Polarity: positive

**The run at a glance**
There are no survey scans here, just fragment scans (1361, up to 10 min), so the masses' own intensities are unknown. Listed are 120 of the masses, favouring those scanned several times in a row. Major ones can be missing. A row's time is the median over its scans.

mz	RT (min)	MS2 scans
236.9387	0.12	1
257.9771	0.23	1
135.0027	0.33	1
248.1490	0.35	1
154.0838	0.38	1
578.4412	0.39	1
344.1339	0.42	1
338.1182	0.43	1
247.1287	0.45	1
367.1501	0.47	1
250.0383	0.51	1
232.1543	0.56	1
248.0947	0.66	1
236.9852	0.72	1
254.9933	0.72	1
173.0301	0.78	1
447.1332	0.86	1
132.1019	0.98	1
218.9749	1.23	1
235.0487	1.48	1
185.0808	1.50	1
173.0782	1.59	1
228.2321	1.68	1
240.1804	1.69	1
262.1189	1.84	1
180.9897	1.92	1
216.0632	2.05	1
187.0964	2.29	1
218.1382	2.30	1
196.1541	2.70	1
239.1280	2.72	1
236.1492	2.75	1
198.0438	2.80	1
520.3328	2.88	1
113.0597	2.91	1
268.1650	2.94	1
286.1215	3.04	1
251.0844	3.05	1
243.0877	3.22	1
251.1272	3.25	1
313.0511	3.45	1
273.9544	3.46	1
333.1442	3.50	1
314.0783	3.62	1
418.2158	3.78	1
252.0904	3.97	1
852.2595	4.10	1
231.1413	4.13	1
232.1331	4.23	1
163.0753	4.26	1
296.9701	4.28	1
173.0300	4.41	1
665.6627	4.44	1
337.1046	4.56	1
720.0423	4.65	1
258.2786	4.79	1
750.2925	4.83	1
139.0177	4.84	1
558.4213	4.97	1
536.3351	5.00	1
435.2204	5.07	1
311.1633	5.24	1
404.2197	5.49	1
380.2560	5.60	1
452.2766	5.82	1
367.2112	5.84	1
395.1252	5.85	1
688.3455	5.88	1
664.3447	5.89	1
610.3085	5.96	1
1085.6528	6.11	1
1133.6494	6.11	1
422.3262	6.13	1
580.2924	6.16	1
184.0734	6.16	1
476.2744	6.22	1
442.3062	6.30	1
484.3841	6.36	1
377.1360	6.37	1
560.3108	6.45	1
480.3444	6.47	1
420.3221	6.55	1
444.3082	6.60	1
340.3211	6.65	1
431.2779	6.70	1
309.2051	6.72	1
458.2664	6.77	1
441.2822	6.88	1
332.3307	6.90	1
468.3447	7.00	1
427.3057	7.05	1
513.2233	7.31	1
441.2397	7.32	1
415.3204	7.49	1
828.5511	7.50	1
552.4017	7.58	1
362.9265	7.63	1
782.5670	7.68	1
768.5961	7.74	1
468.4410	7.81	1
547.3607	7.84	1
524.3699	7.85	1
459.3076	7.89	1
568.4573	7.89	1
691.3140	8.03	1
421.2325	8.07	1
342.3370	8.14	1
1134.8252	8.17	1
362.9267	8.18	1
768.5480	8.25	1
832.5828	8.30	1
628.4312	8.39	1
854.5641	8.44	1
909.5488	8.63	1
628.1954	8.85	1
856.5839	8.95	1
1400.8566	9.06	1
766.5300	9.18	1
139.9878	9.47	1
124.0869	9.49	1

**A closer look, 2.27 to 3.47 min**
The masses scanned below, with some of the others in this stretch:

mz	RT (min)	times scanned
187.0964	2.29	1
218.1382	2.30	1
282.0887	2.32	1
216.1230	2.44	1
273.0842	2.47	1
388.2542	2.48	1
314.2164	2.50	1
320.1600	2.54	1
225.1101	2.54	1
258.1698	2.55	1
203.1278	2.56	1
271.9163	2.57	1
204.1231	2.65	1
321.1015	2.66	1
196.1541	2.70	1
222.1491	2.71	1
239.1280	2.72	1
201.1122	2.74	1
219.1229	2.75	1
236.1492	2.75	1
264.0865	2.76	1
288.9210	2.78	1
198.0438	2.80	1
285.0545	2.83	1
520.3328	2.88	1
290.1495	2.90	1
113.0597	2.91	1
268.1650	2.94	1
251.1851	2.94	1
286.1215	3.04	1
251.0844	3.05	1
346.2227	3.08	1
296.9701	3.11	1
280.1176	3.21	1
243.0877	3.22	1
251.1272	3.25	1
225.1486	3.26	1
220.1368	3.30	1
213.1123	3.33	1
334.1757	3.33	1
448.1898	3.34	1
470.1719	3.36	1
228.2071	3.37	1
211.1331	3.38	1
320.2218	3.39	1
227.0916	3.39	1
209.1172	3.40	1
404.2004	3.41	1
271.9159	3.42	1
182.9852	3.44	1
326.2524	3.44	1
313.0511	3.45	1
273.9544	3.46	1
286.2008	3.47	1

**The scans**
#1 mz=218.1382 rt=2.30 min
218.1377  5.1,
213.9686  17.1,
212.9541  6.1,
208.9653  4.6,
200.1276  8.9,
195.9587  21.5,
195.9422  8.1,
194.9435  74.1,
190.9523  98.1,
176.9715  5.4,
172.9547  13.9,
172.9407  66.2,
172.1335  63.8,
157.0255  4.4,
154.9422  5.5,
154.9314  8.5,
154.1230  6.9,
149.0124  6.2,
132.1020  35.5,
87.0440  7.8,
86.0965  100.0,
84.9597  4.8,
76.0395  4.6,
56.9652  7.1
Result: Composition C10H20NO4+; not identified further. Much of the strong signal is not assigned to this ion.

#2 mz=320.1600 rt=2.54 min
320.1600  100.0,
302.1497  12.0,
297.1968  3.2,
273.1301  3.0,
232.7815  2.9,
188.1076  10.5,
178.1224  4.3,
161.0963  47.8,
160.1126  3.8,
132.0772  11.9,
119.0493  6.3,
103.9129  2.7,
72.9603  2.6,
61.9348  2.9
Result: Ion formula probably C16H22N3O4+. This ion alone may not settle the call. Confidence 0.57.
Peaks: 320.1600 = C16H22N3O4+ (precursor); 302.1497 = C16H20N3O3+ loss of H2O; 188.1076 = C12H14NO+ loss of C4H8N2O3; 178.1224 = C11H16NO+ loss of C5H6N2O3; 161.0963 = C11H13O+ loss of C5H9N3O3; 160.1126 = C11H14N+ loss of C5H8N2O4; 132.0772 = C4H10N3O2+ loss of C12H12O2; 119.0493 = C8H7O+

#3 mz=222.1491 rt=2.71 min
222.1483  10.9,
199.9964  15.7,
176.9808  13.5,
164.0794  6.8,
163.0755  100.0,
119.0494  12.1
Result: Ion formula probably C13H20NO2+. Confidence 0.77.
Peaks: 222.1483 = C13H20NO2+ (precursor); 163.0755 = C10H11O2+ loss of C3H9N; 119.0494 = C8H7O+ loss of C5H13NO

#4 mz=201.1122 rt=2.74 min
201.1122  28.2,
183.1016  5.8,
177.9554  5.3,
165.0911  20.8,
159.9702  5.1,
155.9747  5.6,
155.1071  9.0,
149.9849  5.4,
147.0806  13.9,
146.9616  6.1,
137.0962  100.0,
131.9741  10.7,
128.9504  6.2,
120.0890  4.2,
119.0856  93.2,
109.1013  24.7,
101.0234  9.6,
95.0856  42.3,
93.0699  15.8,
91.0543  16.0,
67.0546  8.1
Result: Composition C10H17O4+; not identified further. Possibly formed in the source. Confidence 1.00.
Peaks: 201.1122 = C10H17O4+ (precursor); 183.1016 = C10H15O3+ loss of H2O; 165.0911 = C10H13O2+ loss of 2 H2O; 155.1071 = C9H15O2+ loss of CH2O2; 147.0806 = C10H11O+ loss of 3 H2O; 137.0962 = C9H13O+ loss of CH2O2 + H2O; 119.0856 = C9H11+; 109.1013 = C8H13+ loss of C2H4O4; 101.0234 = C4H5O3+ loss of C6H12O; 95.0856 = C7H11+ loss of C3H6O4; 93.0699 = C7H9+ loss of C3H8O4; 91.0543 = C7H7+; 67.0546 = C5H7+ loss of C5H10O4

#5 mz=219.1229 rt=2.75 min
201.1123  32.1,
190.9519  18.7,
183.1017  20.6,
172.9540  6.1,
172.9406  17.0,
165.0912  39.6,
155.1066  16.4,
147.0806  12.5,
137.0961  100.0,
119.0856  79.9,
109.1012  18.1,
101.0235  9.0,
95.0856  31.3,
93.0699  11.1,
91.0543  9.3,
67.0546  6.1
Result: Tentatively 4-hydroxydecanedioic acid, O=C(O)CCCCCC(O)CCC(=O)O or a related isomer (C10H18O5, [M+H]+). Confidence 0.68. Likely class: Hydroxy acids and derivatives.
Peaks: 201.1123 = C10H17O4+ loss of H2O; 183.1017 = C10H15O3+ loss of 2 H2O; 165.0912 = C10H13O2+ loss of 3 H2O; 155.1066 = C9H15O2+ loss of CH2O2 + H2O; 147.0806 = C10H11O+; 137.0961 = C9H13O+; 119.0856 = C9H11+; 109.1012 = C8H13+ loss of C2H6O5; 101.0235 = C4H5O3+ loss of C6H14O2; 95.0856 = C7H11+ loss of C3H8O5; 93.0699 = C7H9+; 91.0543 = C7H7+; 67.0546 = C5H7+ loss of C5H12O5

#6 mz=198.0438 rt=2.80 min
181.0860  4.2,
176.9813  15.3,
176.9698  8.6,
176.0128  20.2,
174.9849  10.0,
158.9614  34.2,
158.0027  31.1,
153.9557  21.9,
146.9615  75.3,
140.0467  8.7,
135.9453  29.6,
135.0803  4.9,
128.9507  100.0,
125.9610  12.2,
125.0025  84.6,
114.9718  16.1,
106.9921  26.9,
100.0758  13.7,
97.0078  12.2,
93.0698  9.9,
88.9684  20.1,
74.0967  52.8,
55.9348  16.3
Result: Fragments with one fitting formula: 100.0758 C5H10NO+, 93.0698 C7H9+, 74.0967 C4H12N+.

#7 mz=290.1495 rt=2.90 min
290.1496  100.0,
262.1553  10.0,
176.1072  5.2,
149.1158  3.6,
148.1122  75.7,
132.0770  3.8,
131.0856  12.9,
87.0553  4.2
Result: Formula only (level 4): C15H19N3O3, [M+H]+.
Peaks: 290.1496 = C15H20N3O3+ (precursor); 262.1553 = C14H20N3O2+ loss of CO; 176.1072 = C11H14NO+ loss of C4H6N2O2; 148.1122 = C10H14N+ loss of C5H6N2O3; 132.0770 = C4H10N3O2+ loss of C11H10O; 131.0856 = C10H11+ loss of C5H9N3O3; 87.0553 = C3H7N2O+

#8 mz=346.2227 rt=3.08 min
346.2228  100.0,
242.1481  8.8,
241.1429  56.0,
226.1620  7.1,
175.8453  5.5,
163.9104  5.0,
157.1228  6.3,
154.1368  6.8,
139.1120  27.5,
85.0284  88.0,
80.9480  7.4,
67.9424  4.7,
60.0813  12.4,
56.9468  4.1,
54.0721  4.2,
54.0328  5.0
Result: Level 3: CAR 10:1;O2 | C17H31NO6 | [M+H]+. The places of the oxygens and of any double bond are not determined.
Peaks: 346.2228 = C17H32NO6+ (precursor); 241.1429 = C13H21O4+ loss of C4H11NO2; 157.1228 = C9H17O2+ loss of C8H15NO4; 139.1120 = C9H15O+; 85.0284 = C4H5O2+; 60.0813 = C3H10N+

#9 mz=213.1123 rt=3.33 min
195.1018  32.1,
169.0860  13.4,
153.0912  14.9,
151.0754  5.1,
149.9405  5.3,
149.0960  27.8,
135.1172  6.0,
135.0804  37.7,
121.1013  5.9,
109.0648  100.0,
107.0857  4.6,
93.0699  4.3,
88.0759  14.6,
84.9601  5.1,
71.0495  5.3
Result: Composition C11H17O4+; not identified further. Confidence 1.00.
Peaks: 195.1018 = C11H15O3+ loss of H2O; 169.0860 = C9H13O3+ loss of C2H4O; 153.0912 = C9H13O2+ loss of C2H4O2; 151.0754 = C9H11O2+ loss of C2H6O2; 149.0960 = C10H13O+ loss of CH2O2 + H2O; 135.1172 = C10H15+ loss of CH2O4; 135.0804 = C9H11O+ loss of C2H6O3; 121.1013 = C9H13+ loss of C2H4O4; 109.0648 = C7H9O+ loss of C4H8O3; 107.0857 = C8H11+ loss of C3H6O4; 93.0699 = C7H9+ loss of C4H8O4; 71.0495 = C4H7O+ loss of C7H10O3

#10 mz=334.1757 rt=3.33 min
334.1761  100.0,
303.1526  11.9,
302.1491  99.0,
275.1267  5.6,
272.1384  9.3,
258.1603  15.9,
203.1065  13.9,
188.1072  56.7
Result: Ion formula probably C17H24N3O4+. This ion alone may not settle the call. Confidence 0.60.
Peaks: 334.1761 = C17H24N3O4+ (precursor); 302.1491 = C16H20N3O3+ loss of CH4O; 258.1603 = C15H20N3O+ loss of C2H4O3; 203.1065 = C13H15O2+ loss of C4H9N3O2; 188.1072 = C12H14NO+ loss of C5H10N2O3

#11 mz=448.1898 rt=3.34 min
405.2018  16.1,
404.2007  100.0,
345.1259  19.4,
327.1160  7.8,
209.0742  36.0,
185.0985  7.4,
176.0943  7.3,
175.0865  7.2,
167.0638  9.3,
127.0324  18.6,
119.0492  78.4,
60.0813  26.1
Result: Neutral losses: CO2 to 404.2007. Tentative formulas, best first: C22H30N3O5S+ 0.75. If right, neutral C22H29N3O5S, [M+H]+. If C22H30N3O5S+: peaks explained: 404.2007 C21H30N3O3S+, 345.1259 C18H21N2O3S+, 327.1160 C18H19N2O2S+, 209.0742 C10H13N2OS+, 175.0865 C10H11N2O+, 167.0638 C8H11N2S+, 127.0324 C5H7N2S+, 119.0492 C8H7O+, 60.0813 C3H10N+.

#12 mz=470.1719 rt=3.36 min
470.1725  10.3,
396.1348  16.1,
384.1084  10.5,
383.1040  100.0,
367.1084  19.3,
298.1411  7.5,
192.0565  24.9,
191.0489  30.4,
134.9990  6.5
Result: Tentative formulas, best first: C22H29N3NaO5S+ 0.08.

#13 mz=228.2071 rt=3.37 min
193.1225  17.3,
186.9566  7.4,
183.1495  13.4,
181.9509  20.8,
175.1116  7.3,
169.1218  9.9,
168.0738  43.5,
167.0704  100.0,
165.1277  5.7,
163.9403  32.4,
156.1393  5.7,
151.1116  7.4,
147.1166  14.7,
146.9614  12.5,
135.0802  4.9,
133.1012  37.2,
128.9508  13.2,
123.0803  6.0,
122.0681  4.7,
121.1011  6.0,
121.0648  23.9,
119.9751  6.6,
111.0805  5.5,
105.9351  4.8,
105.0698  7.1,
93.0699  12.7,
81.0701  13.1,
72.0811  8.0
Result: Ion formula probably C12H26N3O+. A better scan would help confirm this. Much of the strong signal is not assigned to this ion.

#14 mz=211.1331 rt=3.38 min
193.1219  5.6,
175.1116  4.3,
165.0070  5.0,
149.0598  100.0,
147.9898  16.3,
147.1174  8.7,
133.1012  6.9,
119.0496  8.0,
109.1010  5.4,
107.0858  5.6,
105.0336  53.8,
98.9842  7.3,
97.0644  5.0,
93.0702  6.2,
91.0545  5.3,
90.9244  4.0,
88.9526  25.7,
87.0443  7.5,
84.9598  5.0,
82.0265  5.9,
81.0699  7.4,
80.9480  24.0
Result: C12H19O3+; most likely C12H18O3 as [M+H]+. No structure assigned. Confidence 0.71.
Peaks: 193.1219 = C12H17O2+ loss of H2O; 175.1116 = C12H15O+ loss of 2 H2O; 149.0598 = C9H9O2+; 147.1174 = C11H15+ loss of CH2O2 + H2O; 133.1012 = C10H13+ loss of C2H6O3; 109.1010 = C8H13+ loss of C4H6O3; 107.0858 = C8H11+ loss of C4H8O3; 105.0336 = C7H5O+; 97.0644 = C6H9O+ loss of C6H10O2; 93.0702 = C7H9+ loss of C5H10O3; 91.0545 = C7H7+ loss of C5H12O3; 87.0443 = C4H7O2+ loss of C8H12O; 81.0699 = C6H9+ loss of C6H10O3

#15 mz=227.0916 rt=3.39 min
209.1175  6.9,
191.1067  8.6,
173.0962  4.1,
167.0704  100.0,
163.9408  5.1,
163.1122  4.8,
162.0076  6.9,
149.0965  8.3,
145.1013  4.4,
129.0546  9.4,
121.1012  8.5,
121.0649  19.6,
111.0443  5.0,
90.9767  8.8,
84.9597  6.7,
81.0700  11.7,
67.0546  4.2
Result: C11H15O5+; most likely C11H14O5 as [M+H]+. No structure assigned. Confidence 0.85.
Peaks: 167.0704 = C9H11O3+ loss of C2H4O2; 149.0965 = C10H13O+ loss of CH2O4; 129.0546 = C6H9O3+ loss of C5H6O2; 121.1012 = C9H13+ loss of C2H2O5; 121.0649 = C8H9O+ loss of C3H6O4; 111.0443 = C6H7O2+ loss of C5H8O3; 81.0700 = C6H9+ loss of C5H6O5; 67.0546 = C5H7+ loss of C6H8O5

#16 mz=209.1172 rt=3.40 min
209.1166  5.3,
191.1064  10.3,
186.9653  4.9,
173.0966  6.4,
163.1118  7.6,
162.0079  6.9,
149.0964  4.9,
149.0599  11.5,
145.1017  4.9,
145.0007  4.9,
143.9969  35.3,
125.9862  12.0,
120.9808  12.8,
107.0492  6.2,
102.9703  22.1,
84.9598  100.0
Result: Composition C12H17O3+; not identified further. A better scan would help confirm this. Much of the strong signal is not assigned to this ion.

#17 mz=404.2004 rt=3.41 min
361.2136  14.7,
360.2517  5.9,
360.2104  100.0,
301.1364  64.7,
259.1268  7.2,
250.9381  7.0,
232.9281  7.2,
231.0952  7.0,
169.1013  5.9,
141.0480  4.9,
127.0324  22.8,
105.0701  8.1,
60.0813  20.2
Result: Neutral losses: CO2 to 360.2104. Fragments with one fitting formula: 169.1013 C13H13+, 105.0701 C8H9+, 60.0813 C3H10N+. Tentative formulas, best first: C21H30N3O3S+ 0.40.

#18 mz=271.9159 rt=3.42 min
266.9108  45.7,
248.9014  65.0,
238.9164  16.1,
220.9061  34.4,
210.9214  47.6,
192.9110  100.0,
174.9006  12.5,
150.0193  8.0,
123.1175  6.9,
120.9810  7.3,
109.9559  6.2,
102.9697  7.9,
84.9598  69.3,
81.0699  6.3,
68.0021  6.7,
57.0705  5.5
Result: Likely inorganic or metal-containing ion. Confidence 0.80.

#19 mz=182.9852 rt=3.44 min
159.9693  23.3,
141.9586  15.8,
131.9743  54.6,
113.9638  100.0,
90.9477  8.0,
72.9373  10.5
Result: Likely inorganic or metal-containing ion. Confidence 0.80.

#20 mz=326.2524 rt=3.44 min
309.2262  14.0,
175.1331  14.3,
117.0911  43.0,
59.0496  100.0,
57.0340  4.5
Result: Likely PPG (5), CC(O)COC(C)COC(C)COC(C)COC(C)CO (C15H32O6, [M+NH4]+). Confidence 0.70.
Peaks: 309.2262 = C15H33O6+ loss of NH3; 175.1331 = C9H19O3+; 117.0911 = C6H13O2+; 59.0496 = C3H7O+; 57.0340 = C3H5O+
Structure candidates for C15H32O6 [M+NH4]+, most likely first: PPG (5), CC(O)COC(C)COC(C)COC(C)COC(C)CO, p=0.70; OCCCOCCCOCCCOCCCOCCCO, p=0.09; CC(O)COCC(C)OC(C)COCC(C)OC(C)CO, p=0.03; not listed, p=0.18

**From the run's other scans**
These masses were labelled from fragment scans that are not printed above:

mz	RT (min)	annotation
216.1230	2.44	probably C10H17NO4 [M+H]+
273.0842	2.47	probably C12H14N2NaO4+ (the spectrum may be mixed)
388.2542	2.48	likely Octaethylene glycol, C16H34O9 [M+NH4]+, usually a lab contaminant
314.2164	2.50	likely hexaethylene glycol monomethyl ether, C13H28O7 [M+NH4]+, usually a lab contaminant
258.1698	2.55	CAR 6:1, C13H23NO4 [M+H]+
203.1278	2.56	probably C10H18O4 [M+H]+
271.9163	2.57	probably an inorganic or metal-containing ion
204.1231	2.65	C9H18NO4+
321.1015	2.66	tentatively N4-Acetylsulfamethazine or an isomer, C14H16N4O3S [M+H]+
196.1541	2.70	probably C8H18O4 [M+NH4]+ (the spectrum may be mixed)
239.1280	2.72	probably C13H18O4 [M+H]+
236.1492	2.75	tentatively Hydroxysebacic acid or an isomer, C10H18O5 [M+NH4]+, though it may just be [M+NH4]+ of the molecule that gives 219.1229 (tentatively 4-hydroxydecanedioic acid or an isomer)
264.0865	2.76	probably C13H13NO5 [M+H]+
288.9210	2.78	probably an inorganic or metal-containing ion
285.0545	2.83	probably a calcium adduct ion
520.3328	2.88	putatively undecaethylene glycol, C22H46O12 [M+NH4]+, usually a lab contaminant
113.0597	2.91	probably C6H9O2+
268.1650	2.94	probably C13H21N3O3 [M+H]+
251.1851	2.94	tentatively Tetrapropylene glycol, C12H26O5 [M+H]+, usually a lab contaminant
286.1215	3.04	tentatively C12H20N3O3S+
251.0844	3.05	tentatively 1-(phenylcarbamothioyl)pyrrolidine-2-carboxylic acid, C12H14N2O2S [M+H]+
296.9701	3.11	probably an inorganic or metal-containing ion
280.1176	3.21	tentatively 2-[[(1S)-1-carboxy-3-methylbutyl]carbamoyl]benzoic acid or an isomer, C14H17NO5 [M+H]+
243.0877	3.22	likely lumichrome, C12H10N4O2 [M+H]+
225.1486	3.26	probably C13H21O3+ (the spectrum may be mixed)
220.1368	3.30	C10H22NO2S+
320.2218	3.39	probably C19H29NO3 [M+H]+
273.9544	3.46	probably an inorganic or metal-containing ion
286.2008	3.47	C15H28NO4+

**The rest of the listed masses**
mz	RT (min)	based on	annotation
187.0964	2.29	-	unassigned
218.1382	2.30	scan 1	probably C10H20NO4+ (the spectrum may be mixed)
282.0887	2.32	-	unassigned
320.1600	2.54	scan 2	tentatively C16H22N3O4+
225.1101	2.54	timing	probably [M+Na]+ of the molecule that gives 203.1278 (C10H18O4)
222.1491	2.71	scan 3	tentatively C13H20NO2+
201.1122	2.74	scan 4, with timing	probably [M+H-H2O]+ of the molecule that gives 219.1229 (tentatively 4-hydroxydecanedioic acid or an isomer)
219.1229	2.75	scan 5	tentatively 4-hydroxydecanedioic acid or an isomer, C10H18O5 [M+H]+
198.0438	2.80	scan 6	unassigned
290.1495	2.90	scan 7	probably C15H19N3O3 [M+H]+
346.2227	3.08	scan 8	CAR 10:1;O2, C17H31NO6 [M+H]+
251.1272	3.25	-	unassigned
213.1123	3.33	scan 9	C11H17O4+
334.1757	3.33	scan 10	tentatively C17H24N3O4+
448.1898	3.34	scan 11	unassigned
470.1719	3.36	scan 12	unassigned
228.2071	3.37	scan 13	tentatively C12H26N3O+ (the spectrum may be mixed)
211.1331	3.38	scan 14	probably C12H18O3 [M+H]+
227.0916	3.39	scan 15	probably C11H14O5 [M+H]+
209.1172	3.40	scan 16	probably C12H17O3+ (the spectrum may be mixed)
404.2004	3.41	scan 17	unassigned
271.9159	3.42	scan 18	probably an inorganic or metal-containing ion
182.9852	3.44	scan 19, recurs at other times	probably an inorganic or metal-containing ion (perhaps background, or a peak's tail)
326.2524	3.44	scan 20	likely PPG (5), C15H32O6 [M+NH4]+, usually a lab contaminant
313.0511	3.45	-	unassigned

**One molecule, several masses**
- At 2.56 min, 2 masses probably come from one molecule, C10H18O4: 203.1278 [M+H]+ and 225.1101 [M+Na]+.
- At 2.75 min, 2 masses probably come from one molecule, tentatively 4-hydroxydecanedioic acid or an isomer (C10H18O5): 219.1229 [M+H]+ and 201.1122 [M+H-H2O]+.